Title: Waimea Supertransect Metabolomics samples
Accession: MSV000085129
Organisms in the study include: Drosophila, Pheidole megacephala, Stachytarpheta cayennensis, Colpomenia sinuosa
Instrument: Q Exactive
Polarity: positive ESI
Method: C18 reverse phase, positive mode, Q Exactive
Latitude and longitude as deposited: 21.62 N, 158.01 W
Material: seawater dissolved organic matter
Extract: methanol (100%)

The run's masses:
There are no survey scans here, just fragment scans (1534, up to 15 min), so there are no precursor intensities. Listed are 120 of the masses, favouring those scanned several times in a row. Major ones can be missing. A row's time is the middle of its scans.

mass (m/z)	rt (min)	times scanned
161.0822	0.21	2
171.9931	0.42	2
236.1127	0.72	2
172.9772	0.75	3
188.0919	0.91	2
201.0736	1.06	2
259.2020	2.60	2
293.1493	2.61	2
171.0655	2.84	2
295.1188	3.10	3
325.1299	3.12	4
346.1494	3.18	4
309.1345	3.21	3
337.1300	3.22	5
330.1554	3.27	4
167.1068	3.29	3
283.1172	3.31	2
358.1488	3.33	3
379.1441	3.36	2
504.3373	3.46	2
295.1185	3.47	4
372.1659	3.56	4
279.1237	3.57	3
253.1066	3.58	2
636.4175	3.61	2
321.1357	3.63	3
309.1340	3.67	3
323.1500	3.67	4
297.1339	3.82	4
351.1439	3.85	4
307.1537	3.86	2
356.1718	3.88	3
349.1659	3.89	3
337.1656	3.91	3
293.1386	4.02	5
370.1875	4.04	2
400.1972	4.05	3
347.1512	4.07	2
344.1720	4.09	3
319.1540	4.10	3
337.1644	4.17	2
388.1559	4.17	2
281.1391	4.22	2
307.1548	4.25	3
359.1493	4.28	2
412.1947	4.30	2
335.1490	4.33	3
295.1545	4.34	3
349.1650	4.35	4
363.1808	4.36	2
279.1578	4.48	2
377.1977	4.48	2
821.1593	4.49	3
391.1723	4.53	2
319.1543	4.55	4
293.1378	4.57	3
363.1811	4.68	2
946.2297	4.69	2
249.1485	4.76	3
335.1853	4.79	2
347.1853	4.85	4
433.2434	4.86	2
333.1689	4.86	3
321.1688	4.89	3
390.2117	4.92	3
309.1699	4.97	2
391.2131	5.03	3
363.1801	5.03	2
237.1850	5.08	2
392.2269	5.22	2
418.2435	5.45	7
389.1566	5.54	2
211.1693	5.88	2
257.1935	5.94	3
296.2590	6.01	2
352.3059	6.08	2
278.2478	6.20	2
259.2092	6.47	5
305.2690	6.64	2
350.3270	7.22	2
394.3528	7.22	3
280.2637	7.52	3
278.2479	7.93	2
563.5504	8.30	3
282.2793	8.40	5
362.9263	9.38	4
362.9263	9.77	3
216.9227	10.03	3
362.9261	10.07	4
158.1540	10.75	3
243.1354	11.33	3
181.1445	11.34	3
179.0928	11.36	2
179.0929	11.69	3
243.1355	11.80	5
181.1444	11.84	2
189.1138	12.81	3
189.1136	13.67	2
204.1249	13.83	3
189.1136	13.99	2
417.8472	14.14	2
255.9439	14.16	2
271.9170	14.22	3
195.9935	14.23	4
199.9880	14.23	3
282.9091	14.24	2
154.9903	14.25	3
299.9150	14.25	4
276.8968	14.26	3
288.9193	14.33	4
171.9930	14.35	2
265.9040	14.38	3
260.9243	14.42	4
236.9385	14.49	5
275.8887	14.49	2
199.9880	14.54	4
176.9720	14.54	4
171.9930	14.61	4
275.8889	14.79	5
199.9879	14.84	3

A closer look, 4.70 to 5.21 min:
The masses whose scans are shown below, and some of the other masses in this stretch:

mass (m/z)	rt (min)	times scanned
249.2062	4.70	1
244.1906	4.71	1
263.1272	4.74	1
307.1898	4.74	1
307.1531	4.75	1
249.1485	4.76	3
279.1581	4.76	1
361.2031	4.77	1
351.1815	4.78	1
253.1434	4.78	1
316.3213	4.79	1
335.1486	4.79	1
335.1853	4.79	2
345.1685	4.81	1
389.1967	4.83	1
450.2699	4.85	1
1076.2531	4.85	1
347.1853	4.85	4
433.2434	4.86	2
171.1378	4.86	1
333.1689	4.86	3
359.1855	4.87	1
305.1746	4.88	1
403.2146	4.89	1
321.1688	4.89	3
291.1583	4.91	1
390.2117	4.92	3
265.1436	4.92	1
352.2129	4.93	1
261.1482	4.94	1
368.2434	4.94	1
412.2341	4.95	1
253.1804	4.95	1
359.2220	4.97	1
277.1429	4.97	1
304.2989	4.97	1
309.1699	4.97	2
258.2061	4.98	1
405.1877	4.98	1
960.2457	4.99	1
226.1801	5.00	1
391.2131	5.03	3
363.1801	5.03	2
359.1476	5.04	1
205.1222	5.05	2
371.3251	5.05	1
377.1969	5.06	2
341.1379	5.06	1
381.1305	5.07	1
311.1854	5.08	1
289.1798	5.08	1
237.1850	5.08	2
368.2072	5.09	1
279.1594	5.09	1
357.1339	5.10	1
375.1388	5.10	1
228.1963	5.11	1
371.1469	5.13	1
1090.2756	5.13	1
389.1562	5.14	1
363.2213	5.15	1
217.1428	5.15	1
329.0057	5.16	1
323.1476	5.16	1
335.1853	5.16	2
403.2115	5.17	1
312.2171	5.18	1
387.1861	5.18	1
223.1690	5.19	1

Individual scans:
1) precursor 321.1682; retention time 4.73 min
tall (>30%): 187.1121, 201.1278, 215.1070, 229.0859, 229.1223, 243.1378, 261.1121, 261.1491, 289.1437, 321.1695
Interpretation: Composition C18H25O5+; not identified further.
Peaks: 187.1121 = C13H15O+ (C5H10O4 lost); 201.1278 = C14H17O+ (C4H8O4 lost); 215.1070 = C14H15O2+ (C4H10O3 lost); 261.1491 = C16H21O3+ (C2H4O2 lost); 289.1437 = C17H21O4+ (CH4O lost); 321.1695 = C18H25O5+ (precursor)

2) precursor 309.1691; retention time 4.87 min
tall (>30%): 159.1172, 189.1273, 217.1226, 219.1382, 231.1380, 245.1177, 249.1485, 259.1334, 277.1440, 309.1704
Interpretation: Composition C17H25O5+; not identified further.
Peaks: 159.1172 = C12H15+ (C5H10O5 lost); 189.1273 = C13H17O+ (C4H8O4 lost); 217.1226 = C14H17O2+ (C3H8O3 lost); 219.1382 = C14H19O2+ (C3H6O3 lost); 231.1380 = C15H19O2+ (C2H6O3 lost); 245.1177 = C15H17O3+; 259.1334 = C16H19O3+; 277.1440 = C16H21O4+ (CH4O lost); 309.1704 = C17H25O5+ (precursor)

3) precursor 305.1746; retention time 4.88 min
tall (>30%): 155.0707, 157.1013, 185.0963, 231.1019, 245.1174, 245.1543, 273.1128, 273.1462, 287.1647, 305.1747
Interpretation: Composition C18H25O4+; not identified further.
Peaks: 155.0707 = C8H11O3+ (C10H14O lost); 157.1013 = C12H13+ (C6H12O4 lost); 185.0963 = C13H13O+ (C5H12O3 lost); 231.1019 = C14H15O3+ (C4H10O lost); 245.1174 = C15H17O3+ (C3H8O lost); 245.1543 = C16H21O2+ (C2H4O2 lost); 287.1647 = C18H23O3+ (H2O lost); 305.1747 = C18H25O4+ (precursor)

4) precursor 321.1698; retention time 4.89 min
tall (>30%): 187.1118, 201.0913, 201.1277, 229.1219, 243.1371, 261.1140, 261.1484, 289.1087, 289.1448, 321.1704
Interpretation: Composition C18H25O5+; not identified further.
Peaks: 187.1118 = C13H15O+ (C5H10O4 lost); 201.0913 = C13H13O2+ (C5H12O3 lost); 201.1277 = C14H17O+ (C4H8O4 lost); 261.1140 = C15H17O4+ (C3H8O lost); 289.1448 = C17H21O4+ (CH4O lost); 321.1704 = C18H25O5+ (precursor)

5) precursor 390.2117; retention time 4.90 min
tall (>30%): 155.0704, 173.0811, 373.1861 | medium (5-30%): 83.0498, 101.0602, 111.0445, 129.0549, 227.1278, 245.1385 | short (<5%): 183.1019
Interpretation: Likely formula C18H28O8 ([M+NH4]+, ion C18H32NO8+). Class: Carboxylic acids and derivatives.
Chance of each structure for C18H28O8 [M+NH4]+: O=C1CCCCC(=O)OCCOC(=O)CCCCC(=O)OCCCCO1 (in silico) (0.11); other (0.89)
Peaks: 83.0498 = C5H7O+; 101.0602 = C5H9O2+; 111.0445 = C6H7O2+; 129.0549 = C6H9O3+; 155.0704 = C8H11O3+; 173.0811 = C8H13O4+; 245.1385 = C12H21O5+ (C6H11NO3 lost); 373.1861 = C18H29O8+ (NH3 lost)

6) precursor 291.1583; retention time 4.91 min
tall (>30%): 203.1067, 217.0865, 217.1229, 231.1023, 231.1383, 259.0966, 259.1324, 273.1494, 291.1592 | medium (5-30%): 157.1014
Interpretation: Composition C17H23O4+; not identified further.
Peaks: 157.1014 = C12H13+ (C5H10O4 lost); 203.1067 = C13H15O2+ (C4H8O2 lost); 217.0865 = C13H13O3+ (C4H10O lost); 217.1229 = C14H17O2+ (C3H6O2 lost); 231.1023 = C14H15O3+ (C3H8O lost); 231.1383 = C15H19O2+ (C2H4O2 lost); 273.1494 = C17H21O3+ (H2O lost); 291.1592 = C17H23O4+ (precursor)

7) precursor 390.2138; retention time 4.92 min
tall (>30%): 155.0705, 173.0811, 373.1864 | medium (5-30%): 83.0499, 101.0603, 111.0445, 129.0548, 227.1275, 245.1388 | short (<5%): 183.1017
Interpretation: Likely formula C18H28O8 ([M+NH4]+, ion C18H32NO8+). Class: Carboxylic acids and derivatives.
Chance of each structure for C18H28O8 [M+NH4]+: O=C1CCCCC(=O)OCCOC(=O)CCCCC(=O)OCCCCO1 (in silico) (0.11); other (0.89)
Peaks: 83.0499 = C5H7O+; 101.0603 = C5H9O2+; 111.0445 = C6H7O2+; 129.0548 = C6H9O3+; 155.0705 = C8H11O3+; 173.0811 = C8H13O4+; 245.1388 = C12H21O5+ (C6H11NO3 lost); 373.1864 = C18H29O8+ (NH3 lost)

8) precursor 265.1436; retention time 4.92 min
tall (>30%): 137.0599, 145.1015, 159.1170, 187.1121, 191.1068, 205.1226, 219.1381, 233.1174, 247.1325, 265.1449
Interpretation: Composition C15H21O4+; not identified further.
Peaks: 137.0599 = C8H9O2+ (C7H12O2 lost); 145.1015 = C11H13+ (C4H8O4 lost); 159.1170 = C12H15+ (C3H6O4 lost); 187.1121 = C13H15O+ (C2H6O3 lost); 191.1068 = C12H15O2+ (C3H6O2 lost); 205.1226 = C13H17O2+ (C2H4O2 lost); 219.1381 = C14H19O2+ (CH2O2 lost); 233.1174 = C14H17O3+ (CH4O lost); 265.1449 = C15H21O4+ (precursor)

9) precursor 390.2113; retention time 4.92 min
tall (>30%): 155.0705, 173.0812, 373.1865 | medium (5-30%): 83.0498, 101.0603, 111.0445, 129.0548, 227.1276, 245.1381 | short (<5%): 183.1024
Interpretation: Likely formula C18H28O8 ([M+NH4]+, ion C18H32NO8+). Class: Carboxylic acids and derivatives.
Chance of each structure for C18H28O8 [M+NH4]+: O=C1CCCCC(=O)OCCOC(=O)CCCCC(=O)OCCCCO1 (in silico) (0.11); other (0.89)
Peaks: 83.0498 = C5H7O+; 101.0603 = C5H9O2+; 111.0445 = C6H7O2+; 129.0548 = C6H9O3+; 155.0705 = C8H11O3+; 173.0812 = C8H13O4+; 373.1865 = C18H29O8+ (NH3 lost)

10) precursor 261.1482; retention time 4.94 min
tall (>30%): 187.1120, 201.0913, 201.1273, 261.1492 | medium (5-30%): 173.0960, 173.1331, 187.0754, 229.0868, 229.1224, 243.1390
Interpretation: Composition C16H21O3+; not identified further.
Peaks: 173.0960 = C12H13O+ (C4H8O2 lost); 173.1331 = C13H17+ (C3H4O3 lost); 187.0754 = C12H11O2+ (C4H10O lost); 187.1120 = C13H15O+ (C3H6O2 lost); 201.0913 = C13H13O2+ (C3H8O lost); 229.1224 = C15H17O2+ (CH4O lost); 243.1390 = C16H19O2+ (H2O lost); 261.1492 = C16H21O3+ (precursor)

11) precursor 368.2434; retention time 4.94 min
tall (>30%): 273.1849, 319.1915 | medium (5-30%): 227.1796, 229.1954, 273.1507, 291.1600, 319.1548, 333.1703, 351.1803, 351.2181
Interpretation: Likely formula C20H30O5 ([M+NH4]+, ion C20H34NO5+).

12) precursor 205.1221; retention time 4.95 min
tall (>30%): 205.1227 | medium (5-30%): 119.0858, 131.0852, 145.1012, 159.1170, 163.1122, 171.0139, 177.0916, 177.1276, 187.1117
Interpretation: Composition C13H17O2+; not identified further.
Peaks: 119.0858 = C9H11+ (C4H6O2 lost); 131.0852 = C10H11+ (C3H6O2 lost); 145.1012 = C11H13+ (C2H4O2 lost); 159.1170 = C12H15+ (CH2O2 lost); 163.1122 = C11H15O+ (C2H2O lost); 177.0916 = C11H13O2+ (C2H4 lost); 177.1276 = C12H17O+ (CO lost); 187.1117 = C13H15O+ (H2O lost); 205.1227 = C13H17O2+ (precursor)

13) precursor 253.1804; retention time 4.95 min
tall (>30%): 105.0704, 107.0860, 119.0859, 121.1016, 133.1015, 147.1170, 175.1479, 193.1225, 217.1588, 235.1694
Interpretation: Likely formula C15H24O3 ([M+H]+, ion C15H25O3+).
Chance of each structure for C15H24O3 [M+H]+: 7-methylidene-10-oxo-4-propan-2-ylundec-5-enoic acid, C=C(C=CC(CCC(=O)O)C(C)C)CCC(C)=O (0.15); tricinonoic acid, C=C(C=CC(CCC(C)=O)C(C)C)CCC(=O)O (0.14); CC1C=CC2CC(C)(O)CCC2C1CCC(=O)O (0.03); other (0.68)
Peaks: 105.0704 = C8H9+ (C7H16O3 lost); 107.0860 = C8H11+ (C7H14O3 lost); 119.0859 = C9H11+ (C6H14O3 lost); 121.1016 = C9H13+ (C6H12O3 lost); 133.1015 = C10H13+ (C5H12O3 lost); 147.1170 = C11H15+ (C4H10O3 lost); 175.1479 = C13H19+ (C2H6O3 lost); 193.1225 = C12H17O2+ (C3H8O lost); 217.1588 = C15H21O+ (2 H2O lost); 235.1694 = C15H23O2+ (H2O lost)

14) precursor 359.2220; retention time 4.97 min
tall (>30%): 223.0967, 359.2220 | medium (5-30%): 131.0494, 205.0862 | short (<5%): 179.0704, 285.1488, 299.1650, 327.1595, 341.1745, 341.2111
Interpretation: Composition C22H31O4+; not identified further.
Peaks: 131.0494 = C9H7O+; 205.0862 = C12H13O3+ (C10H18O lost); 223.0967 = C12H15O4+ (C10H16 lost); 359.2220 = C22H31O4+ (precursor)

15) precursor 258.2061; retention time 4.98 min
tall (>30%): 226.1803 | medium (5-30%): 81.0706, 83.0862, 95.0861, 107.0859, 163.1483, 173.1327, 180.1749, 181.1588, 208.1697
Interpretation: Likely formula C14H27NO3 ([M+H]+, ion C14H28NO3+). Class: Fatty Acyls.
Chance of each structure for C14H27NO3 [M+H]+: COC(=O)CCCCCCCCCCCC(N)=O (in silico) (0.09); 14-amino-14-oxotetradecanoic acid, NC(=O)CCCCCCCCCCCCC(=O)O (in silico) (0.03); other (0.88)
Peaks: 81.0706 = C6H9+ (C8H19NO3 lost); 83.0862 = C6H11+ (C8H17NO3 lost); 95.0861 = C7H11+ (C7H17NO3 lost); 107.0859 = C8H11+; 163.1483 = C12H19+; 173.1327 = C13H17+; 180.1749 = C12H22N+ (C2H6O3 lost); 181.1588 = C12H21O+ (C2H7NO2 lost); 208.1697 = C13H22NO+; 226.1803 = C13H24NO2+ (CH4O lost)

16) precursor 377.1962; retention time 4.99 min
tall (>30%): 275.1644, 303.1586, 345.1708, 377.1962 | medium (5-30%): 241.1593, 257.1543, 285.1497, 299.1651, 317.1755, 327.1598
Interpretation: Composition C21H29O6+; not identified further.
Peaks: 241.1593 = C17H21O+ (C4H8O5 lost); 257.1543 = C17H21O2+ (C4H8O4 lost); 275.1644 = C17H23O3+ (C4H6O3 lost); 285.1497 = C18H21O3+ (C3H8O3 lost); 299.1651 = C19H23O3+ (C2H6O3 lost); 317.1755 = C19H25O4+ (C2H4O2 lost); 327.1598 = C20H23O4+; 345.1708 = C20H25O5+ (CH4O lost); 377.1962 = C21H29O6+ (precursor)

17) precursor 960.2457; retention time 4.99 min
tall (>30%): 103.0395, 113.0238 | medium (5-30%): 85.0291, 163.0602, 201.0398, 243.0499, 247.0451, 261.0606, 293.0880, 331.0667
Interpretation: Ion formula probably C36H50NO29+.
Peaks: 85.0291 = C4H5O2+; 103.0395 = C4H7O3+; 113.0238 = C5H5O3+; 163.0602 = C6H11O5+; 201.0398 = C8H9O6+; 247.0451 = C9H11O8+; 261.0606 = C10H13O8+; 293.0880 = C11H17O9+; 331.0667 = C13H15O10+

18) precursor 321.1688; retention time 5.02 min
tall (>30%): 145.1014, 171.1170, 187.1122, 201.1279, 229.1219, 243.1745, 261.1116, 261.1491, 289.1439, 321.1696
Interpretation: Composition C18H25O5+; not identified further.
Peaks: 145.1014 = C11H13+ (C7H12O5 lost); 171.1170 = C13H15+ (C5H10O5 lost); 187.1122 = C13H15O+ (C5H10O4 lost); 201.1279 = C14H17O+ (C4H8O4 lost); 243.1745 = C17H23O+ (CH2O4 lost); 261.1491 = C16H21O3+ (C2H4O2 lost); 289.1439 = C17H21O4+ (CH4O lost); 321.1696 = C18H25O5+ (precursor)

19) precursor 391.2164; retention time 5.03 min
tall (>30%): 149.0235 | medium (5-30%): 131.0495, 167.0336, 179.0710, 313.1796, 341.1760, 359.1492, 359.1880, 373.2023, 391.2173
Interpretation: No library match. No formula scored well.

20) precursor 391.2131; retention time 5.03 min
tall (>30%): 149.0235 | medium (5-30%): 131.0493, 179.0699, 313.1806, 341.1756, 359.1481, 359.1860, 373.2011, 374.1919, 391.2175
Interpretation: Likely formula C22H30O6 ([M+H]+, ion C22H31O6+).
Peaks: 131.0493 = C9H7O+; 149.0235 = C8H5O3+; 313.1806 = C20H25O3+ (C2H6O3 lost); 341.1756 = C21H25O4+; 359.1860 = C21H27O5+ (CH4O lost); 373.2011 = C22H29O5+ (H2O lost); 391.2175 = C22H31O6+ (precursor)

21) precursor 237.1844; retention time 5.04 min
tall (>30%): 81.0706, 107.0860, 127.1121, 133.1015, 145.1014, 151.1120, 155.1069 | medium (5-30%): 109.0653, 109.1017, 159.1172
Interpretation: Composition C15H25O2+; not identified further.
Peaks: 81.0706 = C6H9+ (C9H16O2 lost); 107.0860 = C8H11+ (C7H14O2 lost); 109.0653 = C7H9O+ (C8H16O lost); 109.1017 = C8H13+ (C7H12O2 lost); 127.1121 = C8H15O+ (C7H10O lost); 133.1015 = C10H13+ (C5H12O2 lost); 151.1120 = C10H15O+ (C5H10O lost); 155.1069 = C9H15O2+ (C6H10 lost); 159.1172 = C12H15+

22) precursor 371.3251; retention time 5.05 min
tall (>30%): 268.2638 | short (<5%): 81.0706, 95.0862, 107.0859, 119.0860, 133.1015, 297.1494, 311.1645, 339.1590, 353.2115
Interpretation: Composition C21H43N2O3+; not identified further.
Peaks: 95.0862 = C7H11+; 268.2638 = C17H34NO+ (C4H9NO2 lost)

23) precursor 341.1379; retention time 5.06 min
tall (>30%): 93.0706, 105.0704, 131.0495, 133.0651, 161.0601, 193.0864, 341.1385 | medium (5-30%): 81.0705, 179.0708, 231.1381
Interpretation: Composition C20H21O5+; not identified further.
Chance of each structure for C20H22O6 [M+H-H2O]+: COc1cc(C=CCOC(=O)C=CC2C=CC(O)=CC2)cc(OC)c1O (0.05); COC(=O)C1=COC(O)C2C1CC(OC(=O)C=Cc1ccccc1)C2C (in silico) (0.05); other (0.90)
Peaks: 81.0705 = C6H9+; 93.0706 = C7H9+; 105.0704 = C8H9+; 131.0495 = C9H7O+; 133.0651 = C9H9O+; 161.0601 = C10H9O2+ (C10H12O3 lost); 179.0708 = C10H11O3+ (C10H10O2 lost); 193.0864 = C11H13O3+ (C9H8O2 lost); 341.1385 = C20H21O5+ (precursor)

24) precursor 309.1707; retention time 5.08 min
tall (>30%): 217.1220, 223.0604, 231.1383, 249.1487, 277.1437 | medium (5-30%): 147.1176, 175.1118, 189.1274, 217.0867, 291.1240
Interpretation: Composition C17H25O5+; not identified further.
Peaks: 147.1176 = C11H15+ (C6H10O5 lost); 175.1118 = C12H15O+ (C5H10O4 lost); 189.1274 = C13H17O+ (C4H8O4 lost); 223.0604 = C11H11O5+ (C6H14 lost); 231.1383 = C15H19O2+ (C2H6O3 lost); 249.1487 = C15H21O3+ (C2H4O2 lost); 277.1437 = C16H21O4+ (CH4O lost)

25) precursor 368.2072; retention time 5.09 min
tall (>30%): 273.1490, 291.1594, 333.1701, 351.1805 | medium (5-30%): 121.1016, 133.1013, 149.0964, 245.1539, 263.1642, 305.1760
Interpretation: Likely formula C19H26O6 ([M+NH4]+, ion C19H30NO6+).
Peaks: 121.1016 = C9H13+; 133.1013 = C10H13+; 149.0964 = C10H13O+; 245.1539 = C16H21O2+ (C3H9NO4 lost); 273.1490 = C17H21O3+; 291.1594 = C17H23O4+ (C2H7NO2 lost); 305.1760 = C18H25O4+ (CH5NO2 lost); 333.1701 = C19H25O5+ (H2O + NH3 lost); 351.1805 = C19H27O6+ (NH3 lost)

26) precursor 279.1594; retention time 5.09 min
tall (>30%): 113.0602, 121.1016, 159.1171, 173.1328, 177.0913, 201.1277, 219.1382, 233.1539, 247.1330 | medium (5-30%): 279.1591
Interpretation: Likely formula C16H22O4 ([M+H]+, ion C16H23O4+).
Peaks: 113.0602 = C6H9O2+ (C10H14O2 lost); 121.1016 = C9H13+ (C7H10O4 lost); 159.1171 = C12H15+ (C4H8O4 lost); 173.1328 = C13H17+ (C3H6O4 lost); 177.0913 = C11H13O2+ (C5H10O2 lost); 201.1277 = C14H17O+ (C2H6O3 lost); 219.1382 = C14H19O2+ (C2H4O2 lost); 233.1539 = C15H21O2+ (CH2O2 lost); 247.1330 = C15H19O3+ (CH4O lost); 279.1591 = C16H23O4+ (precursor)

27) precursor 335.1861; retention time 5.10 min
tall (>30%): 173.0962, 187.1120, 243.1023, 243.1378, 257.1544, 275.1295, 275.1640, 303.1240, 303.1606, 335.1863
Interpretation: Composition C19H27O5+; not identified further.
Peaks: 173.0962 = C12H13O+ (C7H14O4 lost); 187.1120 = C13H15O+ (C6H12O4 lost); 257.1544 = C17H21O2+ (C2H6O3 lost); 275.1295 = C16H19O4+ (C3H8O lost); 303.1606 = C18H23O4+ (CH4O lost); 335.1863 = C19H27O5+ (precursor)

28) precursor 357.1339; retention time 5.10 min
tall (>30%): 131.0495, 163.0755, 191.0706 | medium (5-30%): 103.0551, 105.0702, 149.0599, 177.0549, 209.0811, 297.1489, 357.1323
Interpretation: Composition C20H21O6+; not identified further.
Peaks: 103.0551 = C8H7+; 105.0702 = C8H9+; 131.0495 = C9H7O+; 149.0599 = C9H9O2+; 163.0755 = C10H11O2+ (C10H10O4 lost); 177.0549 = C10H9O3+ (C10H12O3 lost); 191.0706 = C11H11O3+ (C9H10O3 lost); 209.0811 = C11H13O4+ (C9H8O2 lost); 357.1323 = C20H21O6+ (precursor)

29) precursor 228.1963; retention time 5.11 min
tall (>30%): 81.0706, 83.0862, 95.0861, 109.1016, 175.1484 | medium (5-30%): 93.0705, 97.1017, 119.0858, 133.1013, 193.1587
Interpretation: Composition C13H26NO2+; not identified further. Class: Fatty Acyls.
Peaks: 81.0706 = C6H9+ (C7H17NO2 lost); 83.0862 = C6H11+ (C7H15NO2 lost); 93.0705 = C7H9+; 95.0861 = C7H11+ (C6H15NO2 lost); 97.1017 = C7H13+ (C6H13NO2 lost); 109.1016 = C8H13+ (C5H13NO2 lost); 119.0858 = C9H11+; 133.1013 = C10H13+; 175.1484 = C13H19+ (2 H2O + NH3 lost); 193.1587 = C13H21O+ (H2O + NH3 lost)

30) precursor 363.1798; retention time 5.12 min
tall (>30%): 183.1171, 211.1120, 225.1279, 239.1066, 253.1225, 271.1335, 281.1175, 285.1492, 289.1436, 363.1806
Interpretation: Likely formula C20H26O6 ([M+H]+, ion C20H27O6+).
Peaks: 183.1171 = C14H15+ (C6H12O6 lost); 211.1120 = C15H15O+ (C5H12O5 lost); 225.1279 = C16H17O+ (C4H10O5 lost); 253.1225 = C17H17O2+; 271.1335 = C17H19O3+ (C3H8O3 lost); 281.1175 = C18H17O3+; 285.1492 = C18H21O3+ (C2H6O3 lost); 289.1436 = C17H21O4+ (C3H6O2 lost); 363.1806 = C20H27O6+ (precursor)

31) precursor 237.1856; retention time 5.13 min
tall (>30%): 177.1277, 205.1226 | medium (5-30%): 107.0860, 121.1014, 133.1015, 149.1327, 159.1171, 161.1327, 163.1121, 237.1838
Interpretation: Composition C15H25O2+; not identified further.
Peaks: 107.0860 = C8H11+ (C7H14O2 lost); 121.1014 = C9H13+ (C6H12O2 lost); 133.1015 = C10H13+ (C5H12O2 lost); 149.1327 = C11H17+ (C4H8O2 lost); 159.1171 = C12H15+; 161.1327 = C12H17+ (C3H8O2 lost); 163.1121 = C11H15O+ (C4H10O lost); 177.1277 = C12H17O+ (C3H8O lost); 237.1838 = C15H25O2+ (precursor)

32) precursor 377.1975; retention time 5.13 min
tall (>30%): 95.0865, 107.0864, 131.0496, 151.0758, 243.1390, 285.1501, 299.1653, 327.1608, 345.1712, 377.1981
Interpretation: Ion formula probably C21H29O6+.
Peaks: 95.0865 = C7H11+; 107.0864 = C8H11+; 131.0496 = C9H7O+; 151.0758 = C9H11O2+; 243.1390 = C16H19O2+ (C5H10O4 lost); 285.1501 = C18H21O3+ (C3H8O3 lost); 299.1653 = C19H23O3+ (C2H6O3 lost); 327.1608 = C20H23O4+; 345.1712 = C20H25O5+ (CH4O lost); 377.1981 = C21H29O6+ (precursor)

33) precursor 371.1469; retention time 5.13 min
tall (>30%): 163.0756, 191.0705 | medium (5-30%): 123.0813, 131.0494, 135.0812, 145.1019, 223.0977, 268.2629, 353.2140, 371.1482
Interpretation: Composition C19H24NaO6+; not identified further. Another ion of the same compound would help confirm this.
Peaks: 123.0813 = C8H11O+; 131.0494 = C9H7O+; 135.0812 = C9H11O+; 145.1019 = C11H13+; 163.0756 = C10H11O2+; 191.0705 = C11H11O3+ (C8H13NaO3 lost); 223.0977 = C12H15O4+ (C7H9NaO2 lost); 371.1482 = C19H24NaO6+ (precursor)

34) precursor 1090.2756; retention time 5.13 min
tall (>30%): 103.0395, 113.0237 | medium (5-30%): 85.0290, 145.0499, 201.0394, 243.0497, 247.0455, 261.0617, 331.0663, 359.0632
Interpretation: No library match. No formula scored well. Low-mass fragments fit 113.0237 C5H5O3+, 103.0395 C4H7O3+, 85.0290 C4H5O2+.

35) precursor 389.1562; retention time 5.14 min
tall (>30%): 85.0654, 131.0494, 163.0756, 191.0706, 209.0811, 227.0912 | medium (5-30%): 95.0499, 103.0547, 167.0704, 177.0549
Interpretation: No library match. No formula scored well. Low-mass fragments fit 103.0547 C8H7+, 95.0499 C6H7O+, 85.0654 C5H9O+.

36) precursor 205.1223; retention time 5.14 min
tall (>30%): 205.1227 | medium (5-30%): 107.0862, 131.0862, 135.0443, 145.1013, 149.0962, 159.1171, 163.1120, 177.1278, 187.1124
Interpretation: Composition C13H17O2+; not identified further.
Peaks: 107.0862 = C8H11+ (C5H6O2 lost); 131.0862 = C10H11+ (C3H6O2 lost); 135.0443 = C8H7O2+ (C5H10 lost); 145.1013 = C11H13+ (C2H4O2 lost); 149.0962 = C10H13O+ (C3H4O lost); 159.1171 = C12H15+ (CH2O2 lost); 163.1120 = C11H15O+ (C2H2O lost); 177.1278 = C12H17O+ (CO lost); 187.1124 = C13H15O+ (H2O lost); 205.1227 = C13H17O2+ (precursor)

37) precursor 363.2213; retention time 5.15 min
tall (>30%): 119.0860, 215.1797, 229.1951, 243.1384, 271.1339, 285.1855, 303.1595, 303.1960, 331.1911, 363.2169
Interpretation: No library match. No formula scored well. Low-mass fragments fit 119.0860 C9H11+.

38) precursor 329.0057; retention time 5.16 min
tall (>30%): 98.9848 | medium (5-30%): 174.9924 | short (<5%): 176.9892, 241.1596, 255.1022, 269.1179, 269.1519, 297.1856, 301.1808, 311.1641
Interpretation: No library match. Candidate ion formulas, none certain: C12H10O9P+ 0.17.

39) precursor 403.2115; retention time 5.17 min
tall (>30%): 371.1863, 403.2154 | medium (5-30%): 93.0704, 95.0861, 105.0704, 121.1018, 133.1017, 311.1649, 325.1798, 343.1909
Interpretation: Composition C23H31O6+; not identified further.
Peaks: 93.0704 = C7H9+; 95.0861 = C7H11+; 105.0704 = C8H9+; 121.1018 = C9H13+; 133.1017 = C10H13+; 311.1649 = C20H23O3+ (C3H8O3 lost); 343.1909 = C21H27O4+ (C2H4O2 lost); 371.1863 = C22H27O5+ (CH4O lost); 403.2154 = C23H31O6+ (precursor)

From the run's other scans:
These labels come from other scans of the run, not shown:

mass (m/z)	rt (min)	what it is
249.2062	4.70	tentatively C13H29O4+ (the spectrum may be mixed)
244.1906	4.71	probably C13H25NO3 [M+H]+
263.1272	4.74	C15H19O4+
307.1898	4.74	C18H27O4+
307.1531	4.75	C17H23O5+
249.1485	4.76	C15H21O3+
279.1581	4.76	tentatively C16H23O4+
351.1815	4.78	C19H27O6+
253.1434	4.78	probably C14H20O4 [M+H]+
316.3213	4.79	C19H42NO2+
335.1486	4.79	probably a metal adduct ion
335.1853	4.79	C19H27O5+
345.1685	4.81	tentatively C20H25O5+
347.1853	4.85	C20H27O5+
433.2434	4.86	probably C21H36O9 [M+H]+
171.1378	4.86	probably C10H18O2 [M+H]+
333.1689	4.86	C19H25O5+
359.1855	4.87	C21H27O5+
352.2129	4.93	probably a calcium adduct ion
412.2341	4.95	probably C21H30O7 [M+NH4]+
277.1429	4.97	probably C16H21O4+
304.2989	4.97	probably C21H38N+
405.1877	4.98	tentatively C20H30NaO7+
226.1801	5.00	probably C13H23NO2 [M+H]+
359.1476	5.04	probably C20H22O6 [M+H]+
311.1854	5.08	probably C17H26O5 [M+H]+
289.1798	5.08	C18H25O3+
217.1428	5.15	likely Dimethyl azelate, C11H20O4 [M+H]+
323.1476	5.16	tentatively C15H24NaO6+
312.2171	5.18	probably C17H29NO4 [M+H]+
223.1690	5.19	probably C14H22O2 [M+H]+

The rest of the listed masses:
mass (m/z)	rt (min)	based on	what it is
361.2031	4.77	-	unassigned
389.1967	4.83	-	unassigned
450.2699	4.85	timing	probably [M+NH4]+ of the molecule that gives 433.2434 (C21H36O9)
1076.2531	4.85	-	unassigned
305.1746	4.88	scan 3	C18H25O4+
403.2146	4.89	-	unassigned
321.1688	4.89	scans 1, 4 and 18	C18H25O5+
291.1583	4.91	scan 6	C17H23O4+
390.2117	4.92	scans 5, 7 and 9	probably C18H28O8 [M+NH4]+
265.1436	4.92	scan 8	C15H21O4+
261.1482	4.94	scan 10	C16H21O3+
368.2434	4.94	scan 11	probably C20H30O5 [M+NH4]+
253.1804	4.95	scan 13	probably C15H24O3 [M+H]+
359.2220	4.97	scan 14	C22H31O4+
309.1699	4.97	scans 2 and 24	C17H25O5+
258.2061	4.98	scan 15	probably C14H27NO3 [M+H]+
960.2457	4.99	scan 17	tentatively C36H50NO29+
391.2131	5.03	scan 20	probably C22H30O6 [M+H]+
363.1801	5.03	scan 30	probably C20H26O6 [M+H]+
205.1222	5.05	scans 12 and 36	C13H17O2+
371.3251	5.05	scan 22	C21H43N2O3+
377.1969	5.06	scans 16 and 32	C21H29O6+
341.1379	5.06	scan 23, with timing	probably [M+H-H2O]+ of the molecule that gives 359.1476 (C20H22O6)
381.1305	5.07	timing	probably [M+Na]+ of the molecule that gives 359.1476 (C20H22O6)
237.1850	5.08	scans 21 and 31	C15H25O2+
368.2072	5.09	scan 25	probably C19H26O6 [M+NH4]+
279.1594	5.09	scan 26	probably C16H22O4 [M+H]+
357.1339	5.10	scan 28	C20H21O6+
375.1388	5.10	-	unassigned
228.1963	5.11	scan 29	C13H26NO2+
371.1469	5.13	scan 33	probably C19H24NaO6+
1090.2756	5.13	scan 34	unassigned
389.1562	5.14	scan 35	unassigned
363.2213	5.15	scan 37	unassigned
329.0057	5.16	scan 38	unassigned
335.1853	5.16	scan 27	C19H27O5+
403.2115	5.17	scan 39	C23H31O6+
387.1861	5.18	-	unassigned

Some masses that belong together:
- At 4.86 min, 2 masses probably come from one molecule, C21H36O9: 433.2434 [M+H]+ and 450.2699 [M+NH4]+.
- At 5.04 min, 3 masses probably come from one molecule, C20H22O6: 359.1476 [M+H]+, 381.1305 [M+Na]+ and 341.1379 [M+H-H2O]+.